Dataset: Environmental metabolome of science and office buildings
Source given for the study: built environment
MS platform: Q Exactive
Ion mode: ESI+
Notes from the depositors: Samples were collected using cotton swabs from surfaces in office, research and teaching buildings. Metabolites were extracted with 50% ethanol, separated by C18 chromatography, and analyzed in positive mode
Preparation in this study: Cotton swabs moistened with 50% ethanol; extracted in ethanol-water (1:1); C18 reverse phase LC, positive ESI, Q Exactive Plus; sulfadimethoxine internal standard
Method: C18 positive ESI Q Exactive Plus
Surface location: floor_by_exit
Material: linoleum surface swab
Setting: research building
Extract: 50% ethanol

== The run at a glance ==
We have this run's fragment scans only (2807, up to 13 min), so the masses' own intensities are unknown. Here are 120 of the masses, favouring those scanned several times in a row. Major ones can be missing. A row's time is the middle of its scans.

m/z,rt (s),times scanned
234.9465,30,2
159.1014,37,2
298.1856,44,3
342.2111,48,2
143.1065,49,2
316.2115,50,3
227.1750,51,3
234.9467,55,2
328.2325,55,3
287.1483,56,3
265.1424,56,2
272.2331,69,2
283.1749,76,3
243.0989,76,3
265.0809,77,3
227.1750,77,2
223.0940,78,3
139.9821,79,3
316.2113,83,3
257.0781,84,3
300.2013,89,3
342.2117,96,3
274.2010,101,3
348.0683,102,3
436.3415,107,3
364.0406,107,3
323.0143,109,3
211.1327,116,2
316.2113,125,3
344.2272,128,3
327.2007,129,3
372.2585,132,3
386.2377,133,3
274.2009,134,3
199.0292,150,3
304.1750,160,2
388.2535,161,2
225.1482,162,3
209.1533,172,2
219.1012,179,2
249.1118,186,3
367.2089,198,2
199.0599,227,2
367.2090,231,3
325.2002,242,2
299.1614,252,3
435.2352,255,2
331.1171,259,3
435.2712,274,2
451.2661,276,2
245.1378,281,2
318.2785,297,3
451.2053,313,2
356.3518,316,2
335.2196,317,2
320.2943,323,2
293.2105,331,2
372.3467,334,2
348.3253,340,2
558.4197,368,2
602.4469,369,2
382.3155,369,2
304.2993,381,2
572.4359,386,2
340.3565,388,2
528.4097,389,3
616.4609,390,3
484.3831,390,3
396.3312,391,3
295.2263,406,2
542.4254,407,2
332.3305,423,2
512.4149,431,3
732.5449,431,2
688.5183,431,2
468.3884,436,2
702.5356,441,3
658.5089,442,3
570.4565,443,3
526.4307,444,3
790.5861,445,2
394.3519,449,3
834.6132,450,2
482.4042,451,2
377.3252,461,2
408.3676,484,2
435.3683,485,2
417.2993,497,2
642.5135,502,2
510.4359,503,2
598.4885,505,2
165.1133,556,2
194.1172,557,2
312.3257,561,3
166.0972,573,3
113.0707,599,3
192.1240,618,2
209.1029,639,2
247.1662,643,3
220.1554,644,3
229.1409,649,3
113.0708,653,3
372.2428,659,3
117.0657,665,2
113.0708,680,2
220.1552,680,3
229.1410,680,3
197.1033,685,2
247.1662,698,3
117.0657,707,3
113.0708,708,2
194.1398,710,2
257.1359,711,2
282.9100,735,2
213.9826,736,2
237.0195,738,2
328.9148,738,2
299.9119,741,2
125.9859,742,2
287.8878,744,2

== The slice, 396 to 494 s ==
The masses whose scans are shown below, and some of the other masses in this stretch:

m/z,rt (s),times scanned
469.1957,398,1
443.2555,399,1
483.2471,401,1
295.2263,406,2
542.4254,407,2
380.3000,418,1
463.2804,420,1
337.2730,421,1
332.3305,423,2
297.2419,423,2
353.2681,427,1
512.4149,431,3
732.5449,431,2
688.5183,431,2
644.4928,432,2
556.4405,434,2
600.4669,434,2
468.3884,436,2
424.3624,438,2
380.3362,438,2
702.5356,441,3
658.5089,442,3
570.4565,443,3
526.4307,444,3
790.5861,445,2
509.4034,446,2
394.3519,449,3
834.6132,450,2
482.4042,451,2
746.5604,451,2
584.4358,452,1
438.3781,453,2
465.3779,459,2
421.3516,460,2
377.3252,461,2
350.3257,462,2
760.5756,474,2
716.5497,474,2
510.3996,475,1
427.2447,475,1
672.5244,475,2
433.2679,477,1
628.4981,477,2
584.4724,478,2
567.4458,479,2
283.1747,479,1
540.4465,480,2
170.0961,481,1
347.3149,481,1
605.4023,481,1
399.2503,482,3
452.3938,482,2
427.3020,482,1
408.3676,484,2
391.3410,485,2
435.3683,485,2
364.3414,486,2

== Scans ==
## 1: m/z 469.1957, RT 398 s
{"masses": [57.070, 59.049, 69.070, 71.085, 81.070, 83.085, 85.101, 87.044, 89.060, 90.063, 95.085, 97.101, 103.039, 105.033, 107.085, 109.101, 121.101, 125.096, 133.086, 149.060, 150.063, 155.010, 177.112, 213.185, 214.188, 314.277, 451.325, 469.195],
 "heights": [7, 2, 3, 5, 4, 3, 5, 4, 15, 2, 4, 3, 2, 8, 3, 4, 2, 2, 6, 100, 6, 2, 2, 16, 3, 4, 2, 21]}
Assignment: Small ions: 133.086 C6H13O3+, 89.060 C4H9O2+, 71.085 C5H11+, 57.070 C4H9+. Often a marker: 89.060 (polyethylene glycol unit); isomers are possible. Candidate ion formulas, none certain: C25H29N2O7+ 0.45.

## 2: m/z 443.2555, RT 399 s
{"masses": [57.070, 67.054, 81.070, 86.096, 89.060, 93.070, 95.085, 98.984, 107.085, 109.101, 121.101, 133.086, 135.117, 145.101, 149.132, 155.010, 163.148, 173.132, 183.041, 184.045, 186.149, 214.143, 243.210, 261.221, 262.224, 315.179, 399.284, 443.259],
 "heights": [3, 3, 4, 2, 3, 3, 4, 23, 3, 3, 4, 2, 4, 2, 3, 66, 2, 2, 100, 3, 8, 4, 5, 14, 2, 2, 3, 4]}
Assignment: Candidate ion formulas, none certain: C23H40O6P+ 0.61. If right, neutral C23H39O6P, [M+H]+.

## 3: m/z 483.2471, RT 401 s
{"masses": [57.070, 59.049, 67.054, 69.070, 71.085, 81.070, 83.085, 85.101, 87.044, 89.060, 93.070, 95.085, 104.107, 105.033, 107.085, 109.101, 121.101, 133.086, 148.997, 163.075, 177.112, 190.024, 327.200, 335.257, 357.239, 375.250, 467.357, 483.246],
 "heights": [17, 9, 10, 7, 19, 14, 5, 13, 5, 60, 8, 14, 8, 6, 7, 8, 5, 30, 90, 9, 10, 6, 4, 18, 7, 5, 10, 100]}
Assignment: Small ions: 133.086 C6H13O3+, 95.085 C7H11+, 89.060 C4H9O2+, 71.085 C5H11+, 57.070 C4H9+. Often a marker: 133.086 (polyethylene glycol unit), 89.060 (polyethylene glycol unit); isomers are possible. Candidate ion formulas, none certain: C23H41NaO7P+ 0.37.

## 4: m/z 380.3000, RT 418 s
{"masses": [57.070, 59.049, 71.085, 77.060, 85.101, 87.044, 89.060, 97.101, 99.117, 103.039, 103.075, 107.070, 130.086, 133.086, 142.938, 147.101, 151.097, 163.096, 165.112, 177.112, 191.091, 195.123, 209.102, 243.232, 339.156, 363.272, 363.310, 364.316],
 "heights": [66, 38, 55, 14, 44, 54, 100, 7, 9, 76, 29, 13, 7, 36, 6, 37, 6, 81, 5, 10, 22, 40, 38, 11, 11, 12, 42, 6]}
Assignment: Peaks explained: 163.096 C7H15O4+, 103.039 C4H7O3+, 89.060 C4H9O2+. Likely formula C19H38O6 ([M+NH4]+, ion C19H42NO6+). Class: Carboxylic acids and derivatives.
Candidates for C19H38O6 [M+NH4]+, with the chance of each:
- 2-[2-[2-(2-undecoxyethoxy)ethoxy]ethoxy]acetic acid, CCCCCCCCCCCOCCOCCOCCOCC(=O)O: 0.41
- something else: 0.59

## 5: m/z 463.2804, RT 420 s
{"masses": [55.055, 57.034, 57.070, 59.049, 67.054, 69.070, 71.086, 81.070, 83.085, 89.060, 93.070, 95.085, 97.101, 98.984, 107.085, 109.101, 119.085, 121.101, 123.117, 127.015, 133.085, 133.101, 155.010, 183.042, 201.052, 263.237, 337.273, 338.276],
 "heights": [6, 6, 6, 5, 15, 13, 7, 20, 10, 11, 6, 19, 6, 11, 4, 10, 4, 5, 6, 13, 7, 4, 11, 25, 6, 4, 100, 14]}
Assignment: Assigned ions: 337.273 C21H37O3+, 183.042 C5H12O5P+, 95.085 C7H11+, 81.070 C6H9+. [M+H]+ of C23H43O7P; a weak lead is CCCCCC=CCC=CCCCCCCCC(=O)OCC(O)COP(=O)(O)OCC or something close to it.

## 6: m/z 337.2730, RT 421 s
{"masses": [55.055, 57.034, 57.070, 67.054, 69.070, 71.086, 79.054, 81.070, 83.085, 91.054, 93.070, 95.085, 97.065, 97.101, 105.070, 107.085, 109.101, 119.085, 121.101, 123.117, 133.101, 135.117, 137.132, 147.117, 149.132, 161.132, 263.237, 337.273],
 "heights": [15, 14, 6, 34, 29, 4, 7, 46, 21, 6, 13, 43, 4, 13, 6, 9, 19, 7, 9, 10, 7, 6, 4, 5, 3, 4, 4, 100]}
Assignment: Assigned product ions: 95.085 C7H11+, 81.070 C6H9+, 69.070 C5H9+, 67.054 C5H7+. Ion formula C21H37O3+; adduct and structure open.

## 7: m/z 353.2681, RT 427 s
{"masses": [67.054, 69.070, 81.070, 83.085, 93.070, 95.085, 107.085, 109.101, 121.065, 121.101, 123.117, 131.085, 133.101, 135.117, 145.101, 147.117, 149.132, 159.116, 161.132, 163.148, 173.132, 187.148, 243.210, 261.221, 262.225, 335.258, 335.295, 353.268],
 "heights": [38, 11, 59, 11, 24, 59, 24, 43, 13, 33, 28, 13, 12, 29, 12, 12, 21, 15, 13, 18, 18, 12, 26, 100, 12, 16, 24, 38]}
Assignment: Peaks explained: 261.221 C18H29O+, 95.085 C7H11+, 81.070 C6H9+. [M+H]+ of MG 18:3, C21H36O4.

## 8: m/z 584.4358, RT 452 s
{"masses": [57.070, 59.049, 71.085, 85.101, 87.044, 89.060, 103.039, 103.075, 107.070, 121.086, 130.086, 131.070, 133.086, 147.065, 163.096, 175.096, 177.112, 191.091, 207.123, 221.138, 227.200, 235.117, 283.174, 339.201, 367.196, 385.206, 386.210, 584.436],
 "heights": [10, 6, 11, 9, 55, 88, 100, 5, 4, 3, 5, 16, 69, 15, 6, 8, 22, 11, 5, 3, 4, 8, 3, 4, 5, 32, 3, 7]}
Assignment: Fragment formulas: 133.086 C6H13O3+, 103.039 C4H7O3+, 89.060 C4H9O2+. Likely formula C29H58O10 ([M+NH4]+, ion C29H62NO10+).
Candidates for C29H58O10 [M+NH4]+, with the chance of each:
- CCCCCCCCCCCCCOCCOCCOCCOCCOCCOCCOCCOCC(=O)O: 0.24
- something else: 0.76

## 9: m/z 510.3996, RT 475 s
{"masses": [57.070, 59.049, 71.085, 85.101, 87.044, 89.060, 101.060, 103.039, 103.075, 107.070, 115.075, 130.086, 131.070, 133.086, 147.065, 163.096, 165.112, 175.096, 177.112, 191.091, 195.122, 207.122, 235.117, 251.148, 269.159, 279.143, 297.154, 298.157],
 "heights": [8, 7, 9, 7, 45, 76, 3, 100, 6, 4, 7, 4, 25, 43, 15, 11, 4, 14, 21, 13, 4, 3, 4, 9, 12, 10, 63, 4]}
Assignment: Assigned product ions: 297.154 C12H25O8+, 103.039 C4H7O3+, 89.060 C4H9O2+, 87.044 C4H7O2+. Likely formula C26H52O8 ([M+NH4]+, ion C26H56NO8+).
Candidates for C26H52O8 [M+NH4]+, with the chance of each:
- CCCCCCCCCCCCCCOCCOCCOCCOCCOCCOCC(=O)O: 0.13
- something else: 0.87

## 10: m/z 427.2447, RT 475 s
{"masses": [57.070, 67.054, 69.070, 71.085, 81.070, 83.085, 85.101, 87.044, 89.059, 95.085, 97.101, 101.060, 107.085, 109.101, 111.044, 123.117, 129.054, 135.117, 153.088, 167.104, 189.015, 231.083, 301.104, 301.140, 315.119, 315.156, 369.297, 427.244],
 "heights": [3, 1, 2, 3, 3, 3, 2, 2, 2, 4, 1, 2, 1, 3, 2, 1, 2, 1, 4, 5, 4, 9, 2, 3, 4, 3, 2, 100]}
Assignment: Likely formula C24H36O5 ([M+Na]+, ion C24H36NaO5+). Class: Benzene and substituted derivatives. This scan alone may not settle the call.
Candidates for C24H36O5 [M+Na]+, with the chance of each:
- CCCCC(CC)COC(=O)c1ccccc1C(=O)OCC(CC)CCC(C)=O (in silico): 0.08
- 2-O-octanoyl 1-O-octyl benzene-1,2-dicarboxylate, CCCCCCCCOC(=O)c1ccccc1C(=O)OC(=O)CCCCCCC: 0.04
- something else: 0.88

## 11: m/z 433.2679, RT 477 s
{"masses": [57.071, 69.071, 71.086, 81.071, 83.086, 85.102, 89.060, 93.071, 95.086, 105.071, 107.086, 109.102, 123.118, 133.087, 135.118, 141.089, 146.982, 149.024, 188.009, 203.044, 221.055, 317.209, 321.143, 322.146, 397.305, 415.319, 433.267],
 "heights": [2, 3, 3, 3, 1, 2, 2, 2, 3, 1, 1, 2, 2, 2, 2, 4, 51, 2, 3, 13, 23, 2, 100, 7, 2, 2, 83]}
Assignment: Fragment formulas: 321.143 C12H27NaO6P+, 221.055 C6H15NaO5P+, 203.044 C6H13NaO4P+, 146.982 C2H5NaO4P+. Likely formula C20H43O6P ([M+Na]+, ion C20H43NaO6P+).
Candidates for C20H43O6P [M+Na]+, with the chance of each:
- CCCCCCCCOP(=O)(OCCOCCCC)OCCOCCCC (in silico): 0.08
- CCCCOCCOP(=O)(OCCOCCCC)OCC(CC)CCCC (in silico): 0.08
- something else: 0.84

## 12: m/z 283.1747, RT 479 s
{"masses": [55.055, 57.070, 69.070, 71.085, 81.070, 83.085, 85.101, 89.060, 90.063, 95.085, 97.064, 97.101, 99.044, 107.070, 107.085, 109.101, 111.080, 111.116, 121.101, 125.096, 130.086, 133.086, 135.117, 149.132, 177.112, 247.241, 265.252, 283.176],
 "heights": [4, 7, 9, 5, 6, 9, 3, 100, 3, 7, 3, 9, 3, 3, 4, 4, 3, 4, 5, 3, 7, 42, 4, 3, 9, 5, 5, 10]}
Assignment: Assigned ions: 133.086 C6H13O3+, 89.060 C4H9O2+, 83.085 C6H11+, 69.070 C5H9+. Ion formula C12H27O7+; adduct and structure open. Possibly formed in the source.

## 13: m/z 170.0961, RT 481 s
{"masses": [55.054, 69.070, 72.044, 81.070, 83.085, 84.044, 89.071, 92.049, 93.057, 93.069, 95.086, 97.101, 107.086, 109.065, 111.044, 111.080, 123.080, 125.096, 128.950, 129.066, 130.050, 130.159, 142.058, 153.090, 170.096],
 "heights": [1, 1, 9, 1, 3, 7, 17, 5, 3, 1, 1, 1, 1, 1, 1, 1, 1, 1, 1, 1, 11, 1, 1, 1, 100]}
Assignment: Precursor loses C6H6 to 92.049. Peaks explained: 93.069 C7H9+, 92.049 C6H6N+, 55.054 C4H7+. Ion formula C12H12N+; adduct and structure open.

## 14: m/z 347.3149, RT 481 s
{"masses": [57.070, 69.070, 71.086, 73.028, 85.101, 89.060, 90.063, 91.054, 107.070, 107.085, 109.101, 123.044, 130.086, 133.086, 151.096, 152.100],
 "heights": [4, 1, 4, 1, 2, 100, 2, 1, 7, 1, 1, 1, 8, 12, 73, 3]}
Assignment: Fragment formulas: 151.096 C6H15O4+, 107.070 C4H11O3+. Likely 2-[2-(2-tetradecoxyethoxy)ethoxy]ethanol, CCCCCCCCCCCCCCOCCOCCOCCO or a close isomer (C20H42O4, [M+H]+).

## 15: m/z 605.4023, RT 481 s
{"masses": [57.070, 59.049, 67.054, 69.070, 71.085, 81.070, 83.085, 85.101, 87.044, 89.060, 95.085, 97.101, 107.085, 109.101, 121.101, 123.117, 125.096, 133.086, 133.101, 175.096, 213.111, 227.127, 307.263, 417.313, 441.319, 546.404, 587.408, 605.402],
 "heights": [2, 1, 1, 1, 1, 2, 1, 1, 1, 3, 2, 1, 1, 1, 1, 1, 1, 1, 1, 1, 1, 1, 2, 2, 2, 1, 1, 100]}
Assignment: Small ions: 95.085 C7H11+, 89.060 C4H9O2+, 83.085 C6H11+, 81.070 C6H9+, 57.070 C4H9+. Often a marker: 89.060 (polyethylene glycol unit); isomers are possible. Candidate ion formulas, none certain: C35H57O8+ 0.19.

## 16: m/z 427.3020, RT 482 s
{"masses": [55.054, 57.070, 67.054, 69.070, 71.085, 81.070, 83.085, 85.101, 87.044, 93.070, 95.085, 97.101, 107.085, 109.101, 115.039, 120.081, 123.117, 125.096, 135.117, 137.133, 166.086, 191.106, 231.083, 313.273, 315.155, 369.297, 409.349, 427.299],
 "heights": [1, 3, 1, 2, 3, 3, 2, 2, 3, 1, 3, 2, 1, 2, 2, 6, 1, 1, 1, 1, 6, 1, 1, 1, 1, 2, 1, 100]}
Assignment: Small ions: 120.081 C8H10N+, 95.085 C7H11+, 87.044 C4H7O2+, 81.070 C6H9+, 57.070 C4H9+. Often a marker: 120.081 (phenylalanine immonium); isomers are possible.

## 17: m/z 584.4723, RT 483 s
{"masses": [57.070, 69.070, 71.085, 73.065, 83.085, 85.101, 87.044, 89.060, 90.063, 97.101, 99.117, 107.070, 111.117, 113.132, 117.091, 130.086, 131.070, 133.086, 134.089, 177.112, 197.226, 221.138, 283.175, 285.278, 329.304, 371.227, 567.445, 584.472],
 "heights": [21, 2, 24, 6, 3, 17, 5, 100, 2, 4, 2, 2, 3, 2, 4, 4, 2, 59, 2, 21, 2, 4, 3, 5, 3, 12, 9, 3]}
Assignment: Assigned ions: 177.112 C8H17O4+, 133.086 C6H13O3+, 89.060 C4H9O2+, 71.085 C5H11+. [M+NH4]+ of C30H62O9; a weak lead is CCCCCCCCCCCCCCOCCOCCOCCOCCOCCOCCOCCOCCO or something close to it. Class: Organooxygen compounds.

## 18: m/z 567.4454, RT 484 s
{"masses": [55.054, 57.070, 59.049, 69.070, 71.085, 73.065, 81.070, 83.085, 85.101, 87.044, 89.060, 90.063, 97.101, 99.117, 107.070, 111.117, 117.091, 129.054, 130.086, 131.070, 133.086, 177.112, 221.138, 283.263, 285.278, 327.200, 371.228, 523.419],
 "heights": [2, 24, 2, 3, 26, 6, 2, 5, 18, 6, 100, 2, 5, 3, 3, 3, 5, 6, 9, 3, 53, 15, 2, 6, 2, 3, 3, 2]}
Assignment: Elutes with scan 17, and together they fit one molecule, C30H62O9, as [M+NH4]+ there and [M+H]+ here. Fragments: 133.086 C6H13O3+, 89.060 C4H9O2+, 71.085 C5H11+. [M+H]+ of C30H62O9; a weak lead is CCCCCCCCCCCCCCOCCOCCOCCOCCOCCOCCOCCOCCO or something close to it.

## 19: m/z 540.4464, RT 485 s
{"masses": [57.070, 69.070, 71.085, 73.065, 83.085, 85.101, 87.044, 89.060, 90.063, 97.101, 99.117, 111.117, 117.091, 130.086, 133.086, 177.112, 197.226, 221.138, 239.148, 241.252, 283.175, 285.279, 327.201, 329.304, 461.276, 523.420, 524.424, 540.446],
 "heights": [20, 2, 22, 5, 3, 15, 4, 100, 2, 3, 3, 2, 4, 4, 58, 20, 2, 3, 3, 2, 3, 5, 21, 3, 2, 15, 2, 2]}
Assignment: Precursor loses NH3 to 523.420. Peaks explained: 327.201 C14H31O8+, 85.101 C6H13+, 71.085 C5H11+, 57.070 C4H9+. [M+NH4]+ of C28H58O8; a weak lead is CCCCCCCCCCCCCCOCCOCCOCCOCCOCCOCCOCCO or something close to it.

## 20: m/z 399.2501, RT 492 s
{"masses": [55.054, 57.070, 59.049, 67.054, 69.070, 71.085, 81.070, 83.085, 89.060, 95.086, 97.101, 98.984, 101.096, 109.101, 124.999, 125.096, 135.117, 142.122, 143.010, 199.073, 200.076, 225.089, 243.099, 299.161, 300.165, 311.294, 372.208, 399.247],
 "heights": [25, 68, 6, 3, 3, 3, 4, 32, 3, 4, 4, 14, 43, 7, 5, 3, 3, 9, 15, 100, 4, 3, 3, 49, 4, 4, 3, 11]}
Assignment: Assigned ions: 299.161 C12H28O6P+, 199.073 C6H16O5P+, 101.096 C6H13O+, 57.070 C4H9+. [M+H]+ of C18H39O7P, probably Tri(butoxyethyl)phosphate, CCCCOCCOP(=O)(OCCOCCCC)OCCOCCCC. Class: Organic phosphoric acids and derivatives.
Candidates for C18H39O7P [M+H]+, with the chance of each:
- Tri(butoxyethyl)phosphate, CCCCOCCOP(=O)(OCCOCCCC)OCCOCCCC: 0.79
- something else: 0.21

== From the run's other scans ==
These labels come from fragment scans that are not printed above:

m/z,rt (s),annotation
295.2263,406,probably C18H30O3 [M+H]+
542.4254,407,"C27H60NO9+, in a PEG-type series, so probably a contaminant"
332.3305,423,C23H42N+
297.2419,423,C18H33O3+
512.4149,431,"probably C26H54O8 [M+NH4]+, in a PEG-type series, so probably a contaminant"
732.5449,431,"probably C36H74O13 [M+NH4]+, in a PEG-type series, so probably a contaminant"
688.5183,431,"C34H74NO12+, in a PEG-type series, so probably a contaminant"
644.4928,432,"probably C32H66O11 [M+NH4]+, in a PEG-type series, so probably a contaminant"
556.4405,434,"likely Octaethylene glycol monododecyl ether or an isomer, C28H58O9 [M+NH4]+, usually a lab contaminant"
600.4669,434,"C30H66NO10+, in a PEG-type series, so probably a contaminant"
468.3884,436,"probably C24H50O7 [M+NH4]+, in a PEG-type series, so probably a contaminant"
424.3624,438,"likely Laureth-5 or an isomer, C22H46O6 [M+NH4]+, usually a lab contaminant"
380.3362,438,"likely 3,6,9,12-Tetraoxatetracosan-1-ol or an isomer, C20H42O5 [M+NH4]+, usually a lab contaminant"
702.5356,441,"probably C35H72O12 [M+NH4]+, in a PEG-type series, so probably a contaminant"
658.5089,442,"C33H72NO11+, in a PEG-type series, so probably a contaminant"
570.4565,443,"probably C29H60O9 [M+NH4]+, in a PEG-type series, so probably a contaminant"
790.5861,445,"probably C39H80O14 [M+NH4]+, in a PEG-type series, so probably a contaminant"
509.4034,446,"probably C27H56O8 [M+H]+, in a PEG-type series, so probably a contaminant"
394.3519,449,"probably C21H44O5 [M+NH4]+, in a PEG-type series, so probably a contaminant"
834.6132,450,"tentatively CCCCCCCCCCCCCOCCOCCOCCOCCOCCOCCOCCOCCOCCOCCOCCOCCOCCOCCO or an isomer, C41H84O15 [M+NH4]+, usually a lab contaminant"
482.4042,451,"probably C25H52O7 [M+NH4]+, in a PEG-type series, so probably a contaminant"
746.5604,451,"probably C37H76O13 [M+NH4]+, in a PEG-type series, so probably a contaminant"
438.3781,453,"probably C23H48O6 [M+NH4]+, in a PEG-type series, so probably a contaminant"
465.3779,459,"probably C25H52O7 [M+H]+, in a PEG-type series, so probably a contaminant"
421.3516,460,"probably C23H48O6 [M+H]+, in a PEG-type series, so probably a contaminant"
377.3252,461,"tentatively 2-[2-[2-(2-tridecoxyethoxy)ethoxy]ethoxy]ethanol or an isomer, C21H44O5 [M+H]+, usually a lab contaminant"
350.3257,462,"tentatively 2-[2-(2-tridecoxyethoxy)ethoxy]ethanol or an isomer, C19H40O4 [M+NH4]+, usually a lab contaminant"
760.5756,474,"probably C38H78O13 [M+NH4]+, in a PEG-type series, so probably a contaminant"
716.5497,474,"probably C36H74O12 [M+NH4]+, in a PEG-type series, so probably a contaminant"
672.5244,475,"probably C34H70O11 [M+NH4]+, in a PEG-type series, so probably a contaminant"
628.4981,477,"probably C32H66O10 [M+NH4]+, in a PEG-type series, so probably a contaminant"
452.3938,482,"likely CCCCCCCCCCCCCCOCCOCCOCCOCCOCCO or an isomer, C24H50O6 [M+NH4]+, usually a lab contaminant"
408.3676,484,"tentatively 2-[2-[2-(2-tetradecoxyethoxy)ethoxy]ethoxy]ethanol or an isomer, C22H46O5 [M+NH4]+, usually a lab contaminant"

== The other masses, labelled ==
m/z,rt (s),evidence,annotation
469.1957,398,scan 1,no label
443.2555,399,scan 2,no label
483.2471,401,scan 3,no label
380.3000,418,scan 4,probably C19H38O6 [M+NH4]+
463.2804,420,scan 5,"tentatively CCCCCC=CCC=CCCCCCCCC(=O)OCC(O)COP(=O)(O)OCC or an isomer, C23H43O7P [M+H]+"
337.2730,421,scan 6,C21H37O3+
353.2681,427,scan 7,"MG 18:3, C21H36O4 [M+H]+"
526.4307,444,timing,"probably [M+NH4]+ of the molecule that gives 509.4034 (C27H56O8), in a PEG-type series, so probably a contaminant"
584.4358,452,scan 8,"probably C29H58O10 [M+NH4]+, in a PEG-type series, so probably a contaminant"
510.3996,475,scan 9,"probably C26H52O8 [M+NH4]+, in a PEG-type series, so probably a contaminant"
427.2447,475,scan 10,probably C24H36O5 [M+Na]+
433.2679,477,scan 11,probably C20H43O6P [M+Na]+
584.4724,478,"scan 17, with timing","probably [M+NH4]+ of the molecule that gives 567.4458 (tentatively CCCCCCCCCCCCCCOCCOCCOCCOCCOCCOCCOCCOCCO or an isomer), usually a lab contaminant"
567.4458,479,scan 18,"tentatively CCCCCCCCCCCCCCOCCOCCOCCOCCOCCOCCOCCOCCO or an isomer, C30H62O9 [M+H]+, usually a lab contaminant"
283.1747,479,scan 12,C12H27O7+
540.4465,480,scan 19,"tentatively CCCCCCCCCCCCCCOCCOCCOCCOCCOCCOCCOCCO or an isomer, C28H58O8 [M+NH4]+, usually a lab contaminant"
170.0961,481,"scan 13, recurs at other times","probably C12H12N+ (perhaps background, or a peak's tail)"
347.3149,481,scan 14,"likely 2-[2-(2-tetradecoxyethoxy)ethoxy]ethanol or an isomer, C20H42O4 [M+H]+, usually a lab contaminant"
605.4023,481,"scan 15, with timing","probably [M+K]+ of the molecule that gives 567.4458 (tentatively CCCCCCCCCCCCCCOCCOCCOCCOCCOCCOCCOCCOCCO or an isomer), usually a lab contaminant"
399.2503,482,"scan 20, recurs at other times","likely Tri(butoxyethyl)phosphate, C18H39O7P [M+H]+, usually a lab contaminant (perhaps background, or a peak's tail)"
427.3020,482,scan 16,no label
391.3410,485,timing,"probably [M+H]+ of the molecule that gives 408.3676 (C22H46O5), usually a lab contaminant"
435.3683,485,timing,"probably [M+H]+ of the molecule that gives 452.3938 (likely CCCCCCCCCCCCCCOCCOCCOCCOCCOCCO or an isomer), usually a lab contaminant"
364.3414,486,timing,"probably [M+NH4]+ of the molecule that gives 347.3149 (likely 2-[2-(2-tetradecoxyethoxy)ethoxy]ethanol or an isomer), usually a lab contaminant"

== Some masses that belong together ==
- At 446 s, 2 masses probably come from one molecule, C27H56O8, in a PEG-type series, so probably a contaminant: 509.4034 [M+H]+ and 526.4307 [M+NH4]+.
- At 479 s, 3 masses probably come from one molecule, tentatively CCCCCCCCCCCCCCOCCOCCOCCOCCOCCOCCOCCOCCO or an isomer (C30H62O9), usually a lab contaminant: 567.4458 [M+H]+, 584.4724 [M+NH4]+ and 605.4023 [M+K]+.
- At 481 s, 2 masses probably come from one molecule, likely 2-[2-(2-tetradecoxyethoxy)ethoxy]ethanol or an isomer (C20H42O4), usually a lab contaminant: 347.3149 [M+H]+ and 364.3414 [M+NH4]+.
- At 482 s, 2 masses probably come from one molecule, likely CCCCCCCCCCCCCCOCCOCCOCCOCCOCCO or an isomer (C24H50O6), usually a lab contaminant: 452.3938 [M+NH4]+ and 435.3683 [M+H]+.
- At 484 s, 2 masses probably come from one molecule, tentatively 2-[2-[2-(2-tetradecoxyethoxy)ethoxy]ethoxy]ethanol or an isomer (C22H46O5), usually a lab contaminant: 408.3676 [M+NH4]+ and 391.3410 [M+H]+.